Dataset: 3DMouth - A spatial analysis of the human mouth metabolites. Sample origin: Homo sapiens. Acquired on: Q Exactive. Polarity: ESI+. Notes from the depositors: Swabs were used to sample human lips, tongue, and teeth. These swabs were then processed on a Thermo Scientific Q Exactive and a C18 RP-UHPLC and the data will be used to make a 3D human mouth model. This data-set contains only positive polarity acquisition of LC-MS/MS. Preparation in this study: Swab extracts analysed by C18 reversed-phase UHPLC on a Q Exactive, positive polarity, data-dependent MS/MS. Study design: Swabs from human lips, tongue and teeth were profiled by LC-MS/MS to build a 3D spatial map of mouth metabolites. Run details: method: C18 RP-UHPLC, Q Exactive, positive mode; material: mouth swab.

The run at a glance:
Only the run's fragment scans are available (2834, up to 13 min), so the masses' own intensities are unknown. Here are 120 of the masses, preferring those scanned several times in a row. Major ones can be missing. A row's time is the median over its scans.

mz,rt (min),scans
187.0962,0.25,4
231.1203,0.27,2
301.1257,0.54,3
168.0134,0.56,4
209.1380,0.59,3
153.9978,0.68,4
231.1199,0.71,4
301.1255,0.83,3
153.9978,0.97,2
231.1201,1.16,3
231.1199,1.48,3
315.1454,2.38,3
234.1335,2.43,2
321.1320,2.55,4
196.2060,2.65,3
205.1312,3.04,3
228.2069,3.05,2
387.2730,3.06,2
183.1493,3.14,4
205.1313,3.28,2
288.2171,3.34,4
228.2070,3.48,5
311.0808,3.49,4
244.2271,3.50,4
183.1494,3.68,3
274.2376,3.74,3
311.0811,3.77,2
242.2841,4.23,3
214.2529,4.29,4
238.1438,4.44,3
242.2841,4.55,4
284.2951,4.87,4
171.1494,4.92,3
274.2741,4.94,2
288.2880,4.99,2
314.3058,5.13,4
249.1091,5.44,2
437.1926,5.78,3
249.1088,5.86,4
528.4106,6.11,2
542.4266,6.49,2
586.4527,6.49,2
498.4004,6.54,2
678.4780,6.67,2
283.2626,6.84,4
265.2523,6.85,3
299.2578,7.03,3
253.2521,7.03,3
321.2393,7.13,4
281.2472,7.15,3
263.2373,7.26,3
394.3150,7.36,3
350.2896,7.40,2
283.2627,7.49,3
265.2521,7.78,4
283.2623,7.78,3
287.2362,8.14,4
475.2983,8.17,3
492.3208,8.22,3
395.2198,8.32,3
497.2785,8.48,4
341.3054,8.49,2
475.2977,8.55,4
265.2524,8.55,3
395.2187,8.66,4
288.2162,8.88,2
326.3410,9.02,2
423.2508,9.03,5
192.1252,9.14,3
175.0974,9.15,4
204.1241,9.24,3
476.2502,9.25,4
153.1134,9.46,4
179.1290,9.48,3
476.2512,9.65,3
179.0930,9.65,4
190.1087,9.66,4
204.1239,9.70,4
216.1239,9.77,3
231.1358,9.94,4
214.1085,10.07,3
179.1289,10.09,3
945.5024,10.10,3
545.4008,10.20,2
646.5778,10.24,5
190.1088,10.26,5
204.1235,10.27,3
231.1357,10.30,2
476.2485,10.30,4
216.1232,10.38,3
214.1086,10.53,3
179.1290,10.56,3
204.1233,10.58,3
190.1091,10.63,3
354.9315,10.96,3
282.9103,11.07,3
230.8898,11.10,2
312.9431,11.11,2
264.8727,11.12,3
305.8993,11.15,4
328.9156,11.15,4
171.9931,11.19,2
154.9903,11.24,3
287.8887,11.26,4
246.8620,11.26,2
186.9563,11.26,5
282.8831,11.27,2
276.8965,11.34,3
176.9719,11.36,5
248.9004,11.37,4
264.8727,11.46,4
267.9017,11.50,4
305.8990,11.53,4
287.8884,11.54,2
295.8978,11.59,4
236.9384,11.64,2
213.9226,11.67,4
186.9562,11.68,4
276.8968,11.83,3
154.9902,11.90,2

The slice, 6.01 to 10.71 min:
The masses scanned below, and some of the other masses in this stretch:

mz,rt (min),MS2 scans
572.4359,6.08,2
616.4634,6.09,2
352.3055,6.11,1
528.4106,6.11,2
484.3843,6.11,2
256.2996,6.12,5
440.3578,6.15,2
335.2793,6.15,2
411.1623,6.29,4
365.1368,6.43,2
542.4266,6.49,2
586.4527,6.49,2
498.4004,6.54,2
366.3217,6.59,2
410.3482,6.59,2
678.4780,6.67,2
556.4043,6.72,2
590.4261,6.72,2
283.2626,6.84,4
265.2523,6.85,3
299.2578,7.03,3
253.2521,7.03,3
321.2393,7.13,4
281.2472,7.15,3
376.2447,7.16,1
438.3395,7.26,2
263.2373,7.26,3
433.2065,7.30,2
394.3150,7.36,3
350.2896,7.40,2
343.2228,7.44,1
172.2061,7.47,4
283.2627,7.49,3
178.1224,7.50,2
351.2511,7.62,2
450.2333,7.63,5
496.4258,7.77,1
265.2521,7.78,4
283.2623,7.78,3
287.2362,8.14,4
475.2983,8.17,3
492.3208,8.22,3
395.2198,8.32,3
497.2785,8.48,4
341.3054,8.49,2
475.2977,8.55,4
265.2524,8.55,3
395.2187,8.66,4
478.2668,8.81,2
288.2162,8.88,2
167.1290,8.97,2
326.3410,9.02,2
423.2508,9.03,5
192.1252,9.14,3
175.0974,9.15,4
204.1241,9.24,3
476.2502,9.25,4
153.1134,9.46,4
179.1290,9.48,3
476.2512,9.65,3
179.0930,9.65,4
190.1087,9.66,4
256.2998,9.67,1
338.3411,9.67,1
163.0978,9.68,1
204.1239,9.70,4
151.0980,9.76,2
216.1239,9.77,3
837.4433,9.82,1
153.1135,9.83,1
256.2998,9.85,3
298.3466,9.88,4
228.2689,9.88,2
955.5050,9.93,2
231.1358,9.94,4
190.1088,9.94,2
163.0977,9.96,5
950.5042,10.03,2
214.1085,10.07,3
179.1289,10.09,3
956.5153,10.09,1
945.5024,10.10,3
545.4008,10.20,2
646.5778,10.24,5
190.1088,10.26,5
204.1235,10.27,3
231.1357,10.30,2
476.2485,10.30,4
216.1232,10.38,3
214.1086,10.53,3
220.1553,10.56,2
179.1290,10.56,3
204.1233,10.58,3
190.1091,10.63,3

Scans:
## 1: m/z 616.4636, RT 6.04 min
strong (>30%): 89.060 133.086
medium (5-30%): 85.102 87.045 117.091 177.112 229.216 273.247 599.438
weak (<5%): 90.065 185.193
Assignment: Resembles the [M+NH4]+ spectrum of Polidocanol (CCCCCCCCCCCCOCCOCCOCCOCCOCCOCCOCCOCCOCCO, m/z 600.4681); the precursor differs by +O. Likely C30H62O11, observed as [M+NH4]+. Most simply an extra oxygen (hydroxylated or oxidized form), position undetermined. Treat the relationship as a lead only.
Peak assignments: 85.102 C6H13+ | 87.045 C4H7O2+ | 89.060 C4H9O2+ | 117.091 C6H13O2+ | 133.086 C6H13O3+ | 177.112 C8H17O4+ | 185.193 C12H25O+ | 229.216 C14H29O2+ | 599.438 C30H63O11+

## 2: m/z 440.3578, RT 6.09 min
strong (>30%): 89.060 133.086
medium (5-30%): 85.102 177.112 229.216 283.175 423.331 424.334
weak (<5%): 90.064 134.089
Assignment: Likely formula C22H46O7 ([M+NH4]+, ion C22H50NO7+). (p = 1.00). Likely class: Organooxygen compounds.
Peak assignments: 85.102 C6H13+ | 89.060 C4H9O2+ | 133.086 C6H13O3+ | 177.112 C8H17O4+ | 229.216 C14H29O2+ | 283.175 C12H27O7+ | 423.331 C22H47O7+
Structure candidates for C22H46O7 [M+NH4]+, most likely first: CCCCCCCCCCOCCOCCOCCOCCOCCOCCO, p=45% | CC(C)CCCCCCCOCCOCCOCCOCCOCCOCCO, p=6% | something else, p=49%

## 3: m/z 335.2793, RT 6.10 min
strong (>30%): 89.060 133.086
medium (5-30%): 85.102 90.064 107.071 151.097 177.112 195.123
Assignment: Likely formula C18H38O5 ([M+H]+, ion C18H39O5+). (p = 0.98). Likely class: Organooxygen compounds.
Peak assignments: 85.102 C6H13+ | 107.071 C4H11O3+ | 151.097 C6H15O4+ | 195.123 C8H19O5+

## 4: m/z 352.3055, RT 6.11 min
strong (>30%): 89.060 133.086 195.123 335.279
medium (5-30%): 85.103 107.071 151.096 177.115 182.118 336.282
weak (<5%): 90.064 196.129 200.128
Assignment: Appears at about the same time as scan 3, and the two masses fit one molecule, C18H38O5, as [M+H]+ there and [M+NH4]+ here. That would make the ion C18H42NO5+.
Peak assignments: 85.103 C6H13+ | 107.071 C4H11O3+ | 151.096 C6H15O4+ | 195.123 C8H19O5+ | 335.279 C18H39O5+
Structure candidates for C18H38O5 [M+NH4]+, most likely first: 2-[2-[2-(2-decoxyethoxy)ethoxy]ethoxy]ethanol, CCCCCCCCCCOCCOCCOCCOCCO, p=37% | 2-[2-[2-[2-(8-methylnonoxy)ethoxy]ethoxy]ethoxy]ethanol, CC(C)CCCCCCCOCCOCCOCCOCCO, p=5% | something else, p=58%

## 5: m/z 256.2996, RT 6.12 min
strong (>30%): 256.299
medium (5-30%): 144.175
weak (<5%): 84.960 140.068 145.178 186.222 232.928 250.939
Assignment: Composition C17H38N+; not identified further. (p = 1.00). Likely class: Organonitrogen compounds.
Peak assignments: 144.175 C9H22N+ | 186.222 C12H28N+ | 256.299 precursor

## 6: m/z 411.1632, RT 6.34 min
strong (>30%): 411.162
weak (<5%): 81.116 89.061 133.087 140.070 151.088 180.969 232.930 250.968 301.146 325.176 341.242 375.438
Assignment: Composition C18H28NaO9+; not identified further. Another ion of the same compound would help confirm this.

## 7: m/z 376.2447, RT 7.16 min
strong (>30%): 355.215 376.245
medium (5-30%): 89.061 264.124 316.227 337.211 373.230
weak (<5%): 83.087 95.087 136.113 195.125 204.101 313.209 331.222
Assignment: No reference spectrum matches. No formula scored well. Fragments with one fitting formula: 136.113 C9H14N+, 95.087 C7H11+, 89.061 C4H9O2+, 83.087 C6H11+. Commonly read as 89.061 (polyethylene glycol unit), though other structures fit.

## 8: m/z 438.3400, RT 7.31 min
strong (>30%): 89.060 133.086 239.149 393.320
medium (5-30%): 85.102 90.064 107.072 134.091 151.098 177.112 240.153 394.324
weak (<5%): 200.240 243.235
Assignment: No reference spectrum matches. Ranked ion formulas (unconfirmed): C22H48NO7+, score 0.09. Precursor loses CH3NO to 393.320. Fragments with one fitting formula: 89.060 C4H9O2+, 85.102 C6H13+. Commonly read as 89.060 (polyethylene glycol unit), though other structures fit.

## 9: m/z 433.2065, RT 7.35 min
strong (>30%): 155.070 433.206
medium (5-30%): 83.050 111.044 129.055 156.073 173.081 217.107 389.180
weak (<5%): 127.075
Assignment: Tentatively 1,4,7,14,17,20-hexaoxacyclohexacosane-8,13,21,26-tetrone, O=C1CCCCC(=O)OCCOCCOC(=O)CCCCC(=O)OCCOCCO1 (C20H32O10, [M+H]+). (p = 0.67). Likely class: Carboxylic acids and derivatives.
Peak assignments: 83.050 C5H7O+ | 111.044 C6H7O2+ | 127.075 C7H11O2+ | 129.055 C6H9O3+ | 155.070 C8H11O3+ | 173.081 C8H13O4+ | 217.107 C10H17O5+ | 389.180 C18H29O9+ | 433.206 precursor
Structure candidates for C20H32O10 [M+H]+, most likely first: 1,4,7,14,17,20-hexaoxacyclohexacosane-8,13,21,26-tetrone, O=C1CCCCC(=O)OCCOCCOC(=O)CCCCC(=O)OCCOCCO1, p=67% | something else, p=33%

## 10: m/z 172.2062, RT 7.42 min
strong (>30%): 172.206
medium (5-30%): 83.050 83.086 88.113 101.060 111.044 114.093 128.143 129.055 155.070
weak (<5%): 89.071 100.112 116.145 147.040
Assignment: Ion formula probably C11H26N+. This spectrum alone may not be enough to confirm it.

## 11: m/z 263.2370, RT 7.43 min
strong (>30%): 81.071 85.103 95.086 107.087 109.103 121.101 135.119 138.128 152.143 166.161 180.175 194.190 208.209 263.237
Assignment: Composition C18H31O+; not identified further. (p = 0.98).
Peak assignments: 81.071 C6H9+ | 85.103 C6H13+ | 95.086 C7H11+ | 107.087 C8H11+ | 109.103 C8H13+ | 121.101 C9H13+ | 135.119 C10H15+ | 263.237 precursor

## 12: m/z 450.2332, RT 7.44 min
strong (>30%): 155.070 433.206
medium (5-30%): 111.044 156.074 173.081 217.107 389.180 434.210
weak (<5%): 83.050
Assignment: Likely 1,4,7,14,17,20-hexaoxacyclohexacosane-8,13,21,26-tetrone, O=C1CCCCC(=O)OCCOCCOC(=O)CCCCC(=O)OCCOCCO1 (C20H32O10, [M+NH4]+). (p = 0.74). Likely class: Carboxylic acids and derivatives.
Peak assignments: 83.050 C5H7O+ | 111.044 C6H7O2+ | 155.070 C8H11O3+ | 173.081 C8H13O4+ | 217.107 C10H17O5+ | 389.180 C18H29O9+ | 433.206 C20H33O10+
Structure candidates for C20H32O10 [M+NH4]+, most likely first: 1,4,7,14,17,20-hexaoxacyclohexacosane-8,13,21,26-tetrone, O=C1CCCCC(=O)OCCOCCOC(=O)CCCCC(=O)OCCOCCO1, p=74% | something else, p=26%

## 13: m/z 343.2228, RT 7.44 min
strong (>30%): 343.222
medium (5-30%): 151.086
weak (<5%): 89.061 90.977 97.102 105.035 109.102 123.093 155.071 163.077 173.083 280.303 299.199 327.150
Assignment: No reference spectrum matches. Ranked ion formulas (unconfirmed): C17H31N2O5+, score 0.32. Fragments with one fitting formula: 123.093 C7H11N2+, 109.102 C8H13+, 97.102 C7H13+, 89.061 C4H9O2+.

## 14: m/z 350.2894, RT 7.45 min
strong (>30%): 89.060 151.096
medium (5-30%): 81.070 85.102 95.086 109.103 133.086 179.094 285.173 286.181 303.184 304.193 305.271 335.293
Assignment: Ion formula probably C18H40NO5+. Another ion of the same compound would help confirm this. (p = 0.77).
Peak assignments: 81.070 C6H9+ | 85.102 C6H13+ | 95.086 C7H11+ | 109.103 C8H13+ | 151.096 C6H15O4+ | 179.094 C7H15O5+ | 305.271 C17H37O4+

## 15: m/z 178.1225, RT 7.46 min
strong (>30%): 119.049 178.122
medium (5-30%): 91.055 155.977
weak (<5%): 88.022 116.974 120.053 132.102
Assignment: Composition C11H16NO+; not identified further. A better scan would help confirm this. (p = 0.91).
Peak assignments: 91.055 C7H7+ | 119.049 C8H7O+ | 178.122 precursor

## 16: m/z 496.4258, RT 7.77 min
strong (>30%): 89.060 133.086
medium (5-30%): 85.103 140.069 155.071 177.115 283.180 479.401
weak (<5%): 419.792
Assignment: Likely formula C26H54O7 ([M+NH4]+, ion C26H58NO7+). (p = 0.89).
Peak assignments: 85.103 C6H13+ | 155.071 C8H11O3+

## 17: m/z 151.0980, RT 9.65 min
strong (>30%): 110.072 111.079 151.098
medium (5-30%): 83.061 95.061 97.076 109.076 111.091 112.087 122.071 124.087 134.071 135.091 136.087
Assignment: Composition C7H11N4+; not identified further. (p = 0.99).
Peak assignments: 83.061 C4H7N2+ | 95.061 C5H7N2+ | 97.076 C5H9N2+ | 109.076 C6H9N2+ | 110.072 C5H8N3+ | 111.091 C6H11N2+ | 112.087 C5H10N3+ | 122.071 C6H8N3+ | 124.087 C6H10N3+ | 134.071 C7H8N3+ | 151.098 precursor

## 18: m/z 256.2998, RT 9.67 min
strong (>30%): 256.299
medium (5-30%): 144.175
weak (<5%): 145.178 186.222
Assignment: Composition C17H38N+; not identified further. (p = 1.00). Likely class: Organonitrogen compounds.
Peak assignments: 144.175 C9H22N+ | 186.222 C12H28N+ | 256.299 precursor

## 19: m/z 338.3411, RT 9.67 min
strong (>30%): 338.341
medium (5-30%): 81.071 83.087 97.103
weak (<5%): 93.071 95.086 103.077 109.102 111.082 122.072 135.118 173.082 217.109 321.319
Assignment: Composition C22H44NO+; not identified further. (p = 1.00).
Peak assignments: 81.071 C6H9+ | 83.087 C6H11+ | 93.071 C7H9+ | 95.086 C7H11+ | 97.103 C7H13+ | 109.102 C8H13+ | 111.082 C7H11O+ | 135.118 C10H15+ | 321.319 C22H41O+ | 338.341 precursor

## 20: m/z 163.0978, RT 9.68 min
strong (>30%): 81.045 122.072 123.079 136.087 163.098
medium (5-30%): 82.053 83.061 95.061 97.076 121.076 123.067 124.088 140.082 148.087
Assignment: Composition C8H11N4+; not identified further. (p = 1.00).
Peak assignments: 81.045 C4H5N2+ | 83.061 C4H7N2+ | 95.061 C5H7N2+ | 97.076 C5H9N2+ | 121.076 C7H9N2+ | 122.072 C6H8N3+ | 123.067 C5H7N4+ | 124.088 C6H10N3+ | 136.087 C7H10N3+ | 163.098 precursor

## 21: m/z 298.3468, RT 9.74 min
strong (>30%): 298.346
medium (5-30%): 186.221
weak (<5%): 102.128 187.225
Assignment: Composition C20H44N+; not identified further. (p = 0.97). Likely class: Organonitrogen compounds.
Peak assignments: 102.128 C6H16N+ | 186.221 C12H28N+ | 298.346 precursor

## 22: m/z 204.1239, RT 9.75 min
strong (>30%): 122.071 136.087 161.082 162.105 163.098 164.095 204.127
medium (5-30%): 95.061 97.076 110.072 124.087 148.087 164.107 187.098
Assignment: Composition C10H14N5+; not identified further. (p = 1.00).
Peak assignments: 95.061 C5H7N2+ | 97.076 C5H9N2+ | 110.072 C5H8N3+ | 122.071 C6H8N3+ | 124.087 C6H10N3+ | 136.087 C7H10N3+ | 148.087 C8H10N3+ | 161.082 C8H9N4+ | 162.105 C9H12N3+ | 163.098 C8H11N4+ | 164.095 C7H10N5+ | 187.098 C10H11N4+ | 204.127 precursor

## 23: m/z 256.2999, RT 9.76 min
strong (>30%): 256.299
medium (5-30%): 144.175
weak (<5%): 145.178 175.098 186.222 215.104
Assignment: Composition C17H38N+; not identified further. (p = 1.00). Likely class: Organonitrogen compounds.
Peak assignments: 144.175 C9H22N+ | 186.222 C12H28N+ | 256.299 precursor

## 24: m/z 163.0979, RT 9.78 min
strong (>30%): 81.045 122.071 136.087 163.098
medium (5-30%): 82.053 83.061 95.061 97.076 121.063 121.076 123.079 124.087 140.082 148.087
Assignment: Composition C8H11N4+; not identified further. (p = 1.00).
Peak assignments: 81.045 C4H5N2+ | 83.061 C4H7N2+ | 95.061 C5H7N2+ | 97.076 C5H9N2+ | 121.076 C7H9N2+ | 122.071 C6H8N3+ | 124.087 C6H10N3+ | 136.087 C7H10N3+ | 163.098 precursor

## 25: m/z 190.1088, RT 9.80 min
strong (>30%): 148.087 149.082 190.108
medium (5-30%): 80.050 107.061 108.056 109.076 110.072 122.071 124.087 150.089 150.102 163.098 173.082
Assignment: Composition C9H12N5+; not identified further. (p = 0.97).
Peak assignments: 80.050 C5H6N+ | 107.061 C6H7N2+ | 108.056 C5H6N3+ | 109.076 C6H9N2+ | 110.072 C5H8N3+ | 122.071 C6H8N3+ | 124.087 C6H10N3+ | 148.087 C8H10N3+ | 149.082 C7H9N4+ | 150.102 C8H12N3+ | 163.098 C8H11N4+ | 173.082 C9H9N4+ | 190.108 precursor

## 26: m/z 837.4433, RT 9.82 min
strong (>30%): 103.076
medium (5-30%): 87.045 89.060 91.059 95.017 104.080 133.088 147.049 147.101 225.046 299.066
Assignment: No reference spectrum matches. No formula scored well. Fragments with one fitting formula: 89.060 C4H9O2+, 87.045 C4H7O2+.

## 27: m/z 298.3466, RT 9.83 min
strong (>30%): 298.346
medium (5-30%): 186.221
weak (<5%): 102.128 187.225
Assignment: Composition C20H44N+; not identified further. (p = 0.97). Likely class: Organonitrogen compounds.
Peak assignments: 102.128 C6H16N+ | 186.221 C12H28N+ | 298.346 precursor

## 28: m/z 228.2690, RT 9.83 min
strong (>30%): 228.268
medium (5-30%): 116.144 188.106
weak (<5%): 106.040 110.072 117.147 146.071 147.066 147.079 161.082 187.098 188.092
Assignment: Composition C15H34N+; not identified further. (p = 0.96). Likely class: Organonitrogen compounds.
Peak assignments: 116.144 C7H18N+ | 228.268 precursor

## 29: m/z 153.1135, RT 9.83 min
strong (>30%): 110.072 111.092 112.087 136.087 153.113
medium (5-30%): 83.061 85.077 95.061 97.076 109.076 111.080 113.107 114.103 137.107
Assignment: Composition C7H13N4+; not identified further. (p = 1.00).
Peak assignments: 83.061 C4H7N2+ | 85.077 C4H9N2+ | 95.061 C5H7N2+ | 97.076 C5H9N2+ | 109.076 C6H9N2+ | 110.072 C5H8N3+ | 111.092 C6H11N2+ | 112.087 C5H10N3+ | 113.107 C6H13N2+ | 114.103 C5H12N3+ | 136.087 C7H10N3+ | 153.113 precursor

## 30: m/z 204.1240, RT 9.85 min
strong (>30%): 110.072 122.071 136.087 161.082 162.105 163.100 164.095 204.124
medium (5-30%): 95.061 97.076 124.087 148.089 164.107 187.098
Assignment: Composition C10H14N5+; not identified further. (p = 1.00).
Peak assignments: 95.061 C5H7N2+ | 97.076 C5H9N2+ | 110.072 C5H8N3+ | 122.071 C6H8N3+ | 124.087 C6H10N3+ | 136.087 C7H10N3+ | 148.089 C8H10N3+ | 161.082 C8H9N4+ | 162.105 C9H12N3+ | 163.100 C8H11N4+ | 164.095 C7H10N5+ | 187.098 C10H11N4+ | 204.124 precursor

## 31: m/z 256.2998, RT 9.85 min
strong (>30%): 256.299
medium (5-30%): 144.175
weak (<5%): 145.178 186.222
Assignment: Composition C17H38N+; not identified further. (p = 1.00). Likely class: Organonitrogen compounds.
Peak assignments: 144.175 C9H22N+ | 186.222 C12H28N+ | 256.299 precursor

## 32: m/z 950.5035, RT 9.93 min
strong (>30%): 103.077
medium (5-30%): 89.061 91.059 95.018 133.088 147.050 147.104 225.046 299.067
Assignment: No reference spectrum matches. No formula scored well. Fragments with one fitting formula: 103.077 C5H11O2+, 89.061 C4H9O2+.

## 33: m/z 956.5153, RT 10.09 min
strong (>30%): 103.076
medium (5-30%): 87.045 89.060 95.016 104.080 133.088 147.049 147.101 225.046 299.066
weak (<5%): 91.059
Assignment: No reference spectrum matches. No formula scored well. Fragments with one fitting formula: 89.060 C4H9O2+, 87.045 C4H7O2+.

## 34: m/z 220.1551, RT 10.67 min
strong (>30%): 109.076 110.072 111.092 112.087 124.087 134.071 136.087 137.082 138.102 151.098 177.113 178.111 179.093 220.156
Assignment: Ion formula probably C11H18N5+. (p = 0.52).
Peak assignments: 109.076 C6H9N2+ | 110.072 C5H8N3+ | 111.092 C6H11N2+ | 112.087 C5H10N3+ | 124.087 C6H10N3+ | 134.071 C7H8N3+ | 136.087 C7H10N3+ | 137.082 C6H9N4+ | 138.102 C7H12N3+ | 151.098 C7H11N4+ | 178.111 C8H12N5+ | 220.156 precursor

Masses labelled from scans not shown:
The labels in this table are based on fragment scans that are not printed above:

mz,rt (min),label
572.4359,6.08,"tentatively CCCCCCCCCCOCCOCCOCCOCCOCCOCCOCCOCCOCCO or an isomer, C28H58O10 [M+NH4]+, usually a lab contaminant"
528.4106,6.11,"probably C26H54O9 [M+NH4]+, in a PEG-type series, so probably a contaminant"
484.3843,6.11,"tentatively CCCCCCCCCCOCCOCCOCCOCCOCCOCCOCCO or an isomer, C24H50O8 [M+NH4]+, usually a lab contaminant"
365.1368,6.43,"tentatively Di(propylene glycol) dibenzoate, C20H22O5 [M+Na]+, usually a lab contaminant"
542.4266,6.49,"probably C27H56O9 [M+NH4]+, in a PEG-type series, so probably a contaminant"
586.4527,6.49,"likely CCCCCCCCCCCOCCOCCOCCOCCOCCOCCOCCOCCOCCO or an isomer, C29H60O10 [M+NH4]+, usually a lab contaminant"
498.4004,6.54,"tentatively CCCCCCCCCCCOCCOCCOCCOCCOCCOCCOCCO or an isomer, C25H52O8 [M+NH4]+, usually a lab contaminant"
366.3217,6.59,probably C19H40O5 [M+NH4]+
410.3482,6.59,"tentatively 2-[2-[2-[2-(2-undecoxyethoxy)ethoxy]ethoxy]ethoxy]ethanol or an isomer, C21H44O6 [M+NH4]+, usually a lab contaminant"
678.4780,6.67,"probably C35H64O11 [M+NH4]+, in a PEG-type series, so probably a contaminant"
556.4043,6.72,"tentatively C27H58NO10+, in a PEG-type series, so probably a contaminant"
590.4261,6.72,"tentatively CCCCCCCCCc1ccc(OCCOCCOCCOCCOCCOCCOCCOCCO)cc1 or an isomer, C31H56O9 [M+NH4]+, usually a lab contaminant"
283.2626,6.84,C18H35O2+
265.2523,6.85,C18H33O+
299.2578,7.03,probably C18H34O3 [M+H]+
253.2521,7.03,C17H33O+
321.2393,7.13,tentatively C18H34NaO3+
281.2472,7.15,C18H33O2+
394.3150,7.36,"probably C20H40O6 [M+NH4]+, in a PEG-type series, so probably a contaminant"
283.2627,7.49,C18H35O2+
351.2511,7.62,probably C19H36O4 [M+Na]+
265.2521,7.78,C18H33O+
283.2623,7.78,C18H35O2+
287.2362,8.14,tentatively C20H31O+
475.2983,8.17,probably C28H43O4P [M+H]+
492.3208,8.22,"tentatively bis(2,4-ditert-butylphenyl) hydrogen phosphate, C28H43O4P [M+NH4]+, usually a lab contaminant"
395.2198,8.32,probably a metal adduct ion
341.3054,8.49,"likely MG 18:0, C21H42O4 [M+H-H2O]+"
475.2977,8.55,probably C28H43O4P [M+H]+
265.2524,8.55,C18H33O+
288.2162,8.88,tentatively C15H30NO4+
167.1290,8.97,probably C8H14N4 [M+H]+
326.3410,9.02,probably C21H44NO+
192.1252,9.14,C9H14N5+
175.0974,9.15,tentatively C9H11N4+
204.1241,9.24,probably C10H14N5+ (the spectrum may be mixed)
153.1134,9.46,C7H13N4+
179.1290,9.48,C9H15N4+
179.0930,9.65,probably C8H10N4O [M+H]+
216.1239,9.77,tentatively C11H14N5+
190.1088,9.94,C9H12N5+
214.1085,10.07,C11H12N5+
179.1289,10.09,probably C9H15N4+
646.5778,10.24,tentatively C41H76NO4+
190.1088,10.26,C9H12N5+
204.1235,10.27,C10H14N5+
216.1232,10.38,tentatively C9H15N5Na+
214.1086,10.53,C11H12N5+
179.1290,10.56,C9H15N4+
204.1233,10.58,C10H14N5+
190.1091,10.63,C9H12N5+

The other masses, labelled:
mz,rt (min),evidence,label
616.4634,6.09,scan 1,"probably C30H62O11 [M+NH4]+, in a PEG-type series, so probably a contaminant"
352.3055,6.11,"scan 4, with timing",probably [M+NH4]+ of the molecule that gives 335.2793 (C18H38O5)
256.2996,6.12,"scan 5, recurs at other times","C17H38N+ (perhaps background, or a peak's tail)"
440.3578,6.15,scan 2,"probably C22H46O7 [M+NH4]+, in a PEG-type series, so probably a contaminant"
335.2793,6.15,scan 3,probably C18H38O5 [M+H]+
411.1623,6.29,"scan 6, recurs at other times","probably C18H28NaO9+ (perhaps background, or a peak's tail)"
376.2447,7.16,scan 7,unknown
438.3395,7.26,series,"probably a PEG-type polymer or detergent, one of a series with steps of C2H4O"
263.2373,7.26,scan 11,C18H31O+
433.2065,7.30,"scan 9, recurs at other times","tentatively 1,4,7,14,17,20-hexaoxacyclohexacosane-8,13,21,26-tetrone, C20H32O10 [M+H]+, usually a lab contaminant (perhaps background, or a peak's tail)"
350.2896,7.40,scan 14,"tentatively C18H40NO5+, in a PEG-type series, so probably a contaminant"
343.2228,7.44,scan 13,unknown
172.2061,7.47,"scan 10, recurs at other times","tentatively C11H26N+ (perhaps background, or a peak's tail)"
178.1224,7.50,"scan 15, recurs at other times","probably C11H16NO+ (perhaps background, or a peak's tail)"
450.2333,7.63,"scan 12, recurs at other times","likely 1,4,7,14,17,20-hexaoxacyclohexacosane-8,13,21,26-tetrone, C20H32O10 [M+NH4]+, usually a lab contaminant (perhaps background, or a peak's tail)"
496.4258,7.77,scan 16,probably C26H54O7 [M+NH4]+
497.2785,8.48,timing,probably [M+Na]+ of the molecule that gives 475.2977 (C28H43O4P)
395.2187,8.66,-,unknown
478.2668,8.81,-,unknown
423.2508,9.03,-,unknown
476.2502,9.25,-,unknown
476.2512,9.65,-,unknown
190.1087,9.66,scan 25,C9H12N5+
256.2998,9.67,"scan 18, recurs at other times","C17H38N+ (perhaps background, or a peak's tail)"
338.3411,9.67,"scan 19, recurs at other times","C22H44NO+ (perhaps background, or a peak's tail)"
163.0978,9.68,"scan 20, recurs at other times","C8H11N4+ (perhaps background, or a peak's tail)"
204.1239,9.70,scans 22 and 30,C10H14N5+
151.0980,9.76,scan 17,C7H11N4+
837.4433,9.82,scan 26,unknown
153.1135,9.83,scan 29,C7H13N4+
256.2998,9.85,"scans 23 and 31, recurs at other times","C17H38N+ (perhaps background, or a peak's tail)"
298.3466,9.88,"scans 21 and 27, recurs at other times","C20H44N+ (perhaps background, or a peak's tail)"
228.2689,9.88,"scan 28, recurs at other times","C15H34N+ (perhaps background, or a peak's tail)"
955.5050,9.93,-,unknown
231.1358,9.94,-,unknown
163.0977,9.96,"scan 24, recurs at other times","C8H11N4+ (perhaps background, or a peak's tail)"
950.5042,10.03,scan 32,unknown
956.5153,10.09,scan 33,unknown
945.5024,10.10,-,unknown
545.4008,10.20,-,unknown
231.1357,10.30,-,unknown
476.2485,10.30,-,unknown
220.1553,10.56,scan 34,tentatively C11H18N5+

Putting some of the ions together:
- At 6.15 min, 2 masses probably come from one molecule, C18H38O5: 335.2793 [M+H]+ and 352.3055 [M+NH4]+.
- At 8.55 min, 2 masses probably come from one molecule, C28H43O4P: 475.2977 [M+H]+ and 497.2785 [M+Na]+.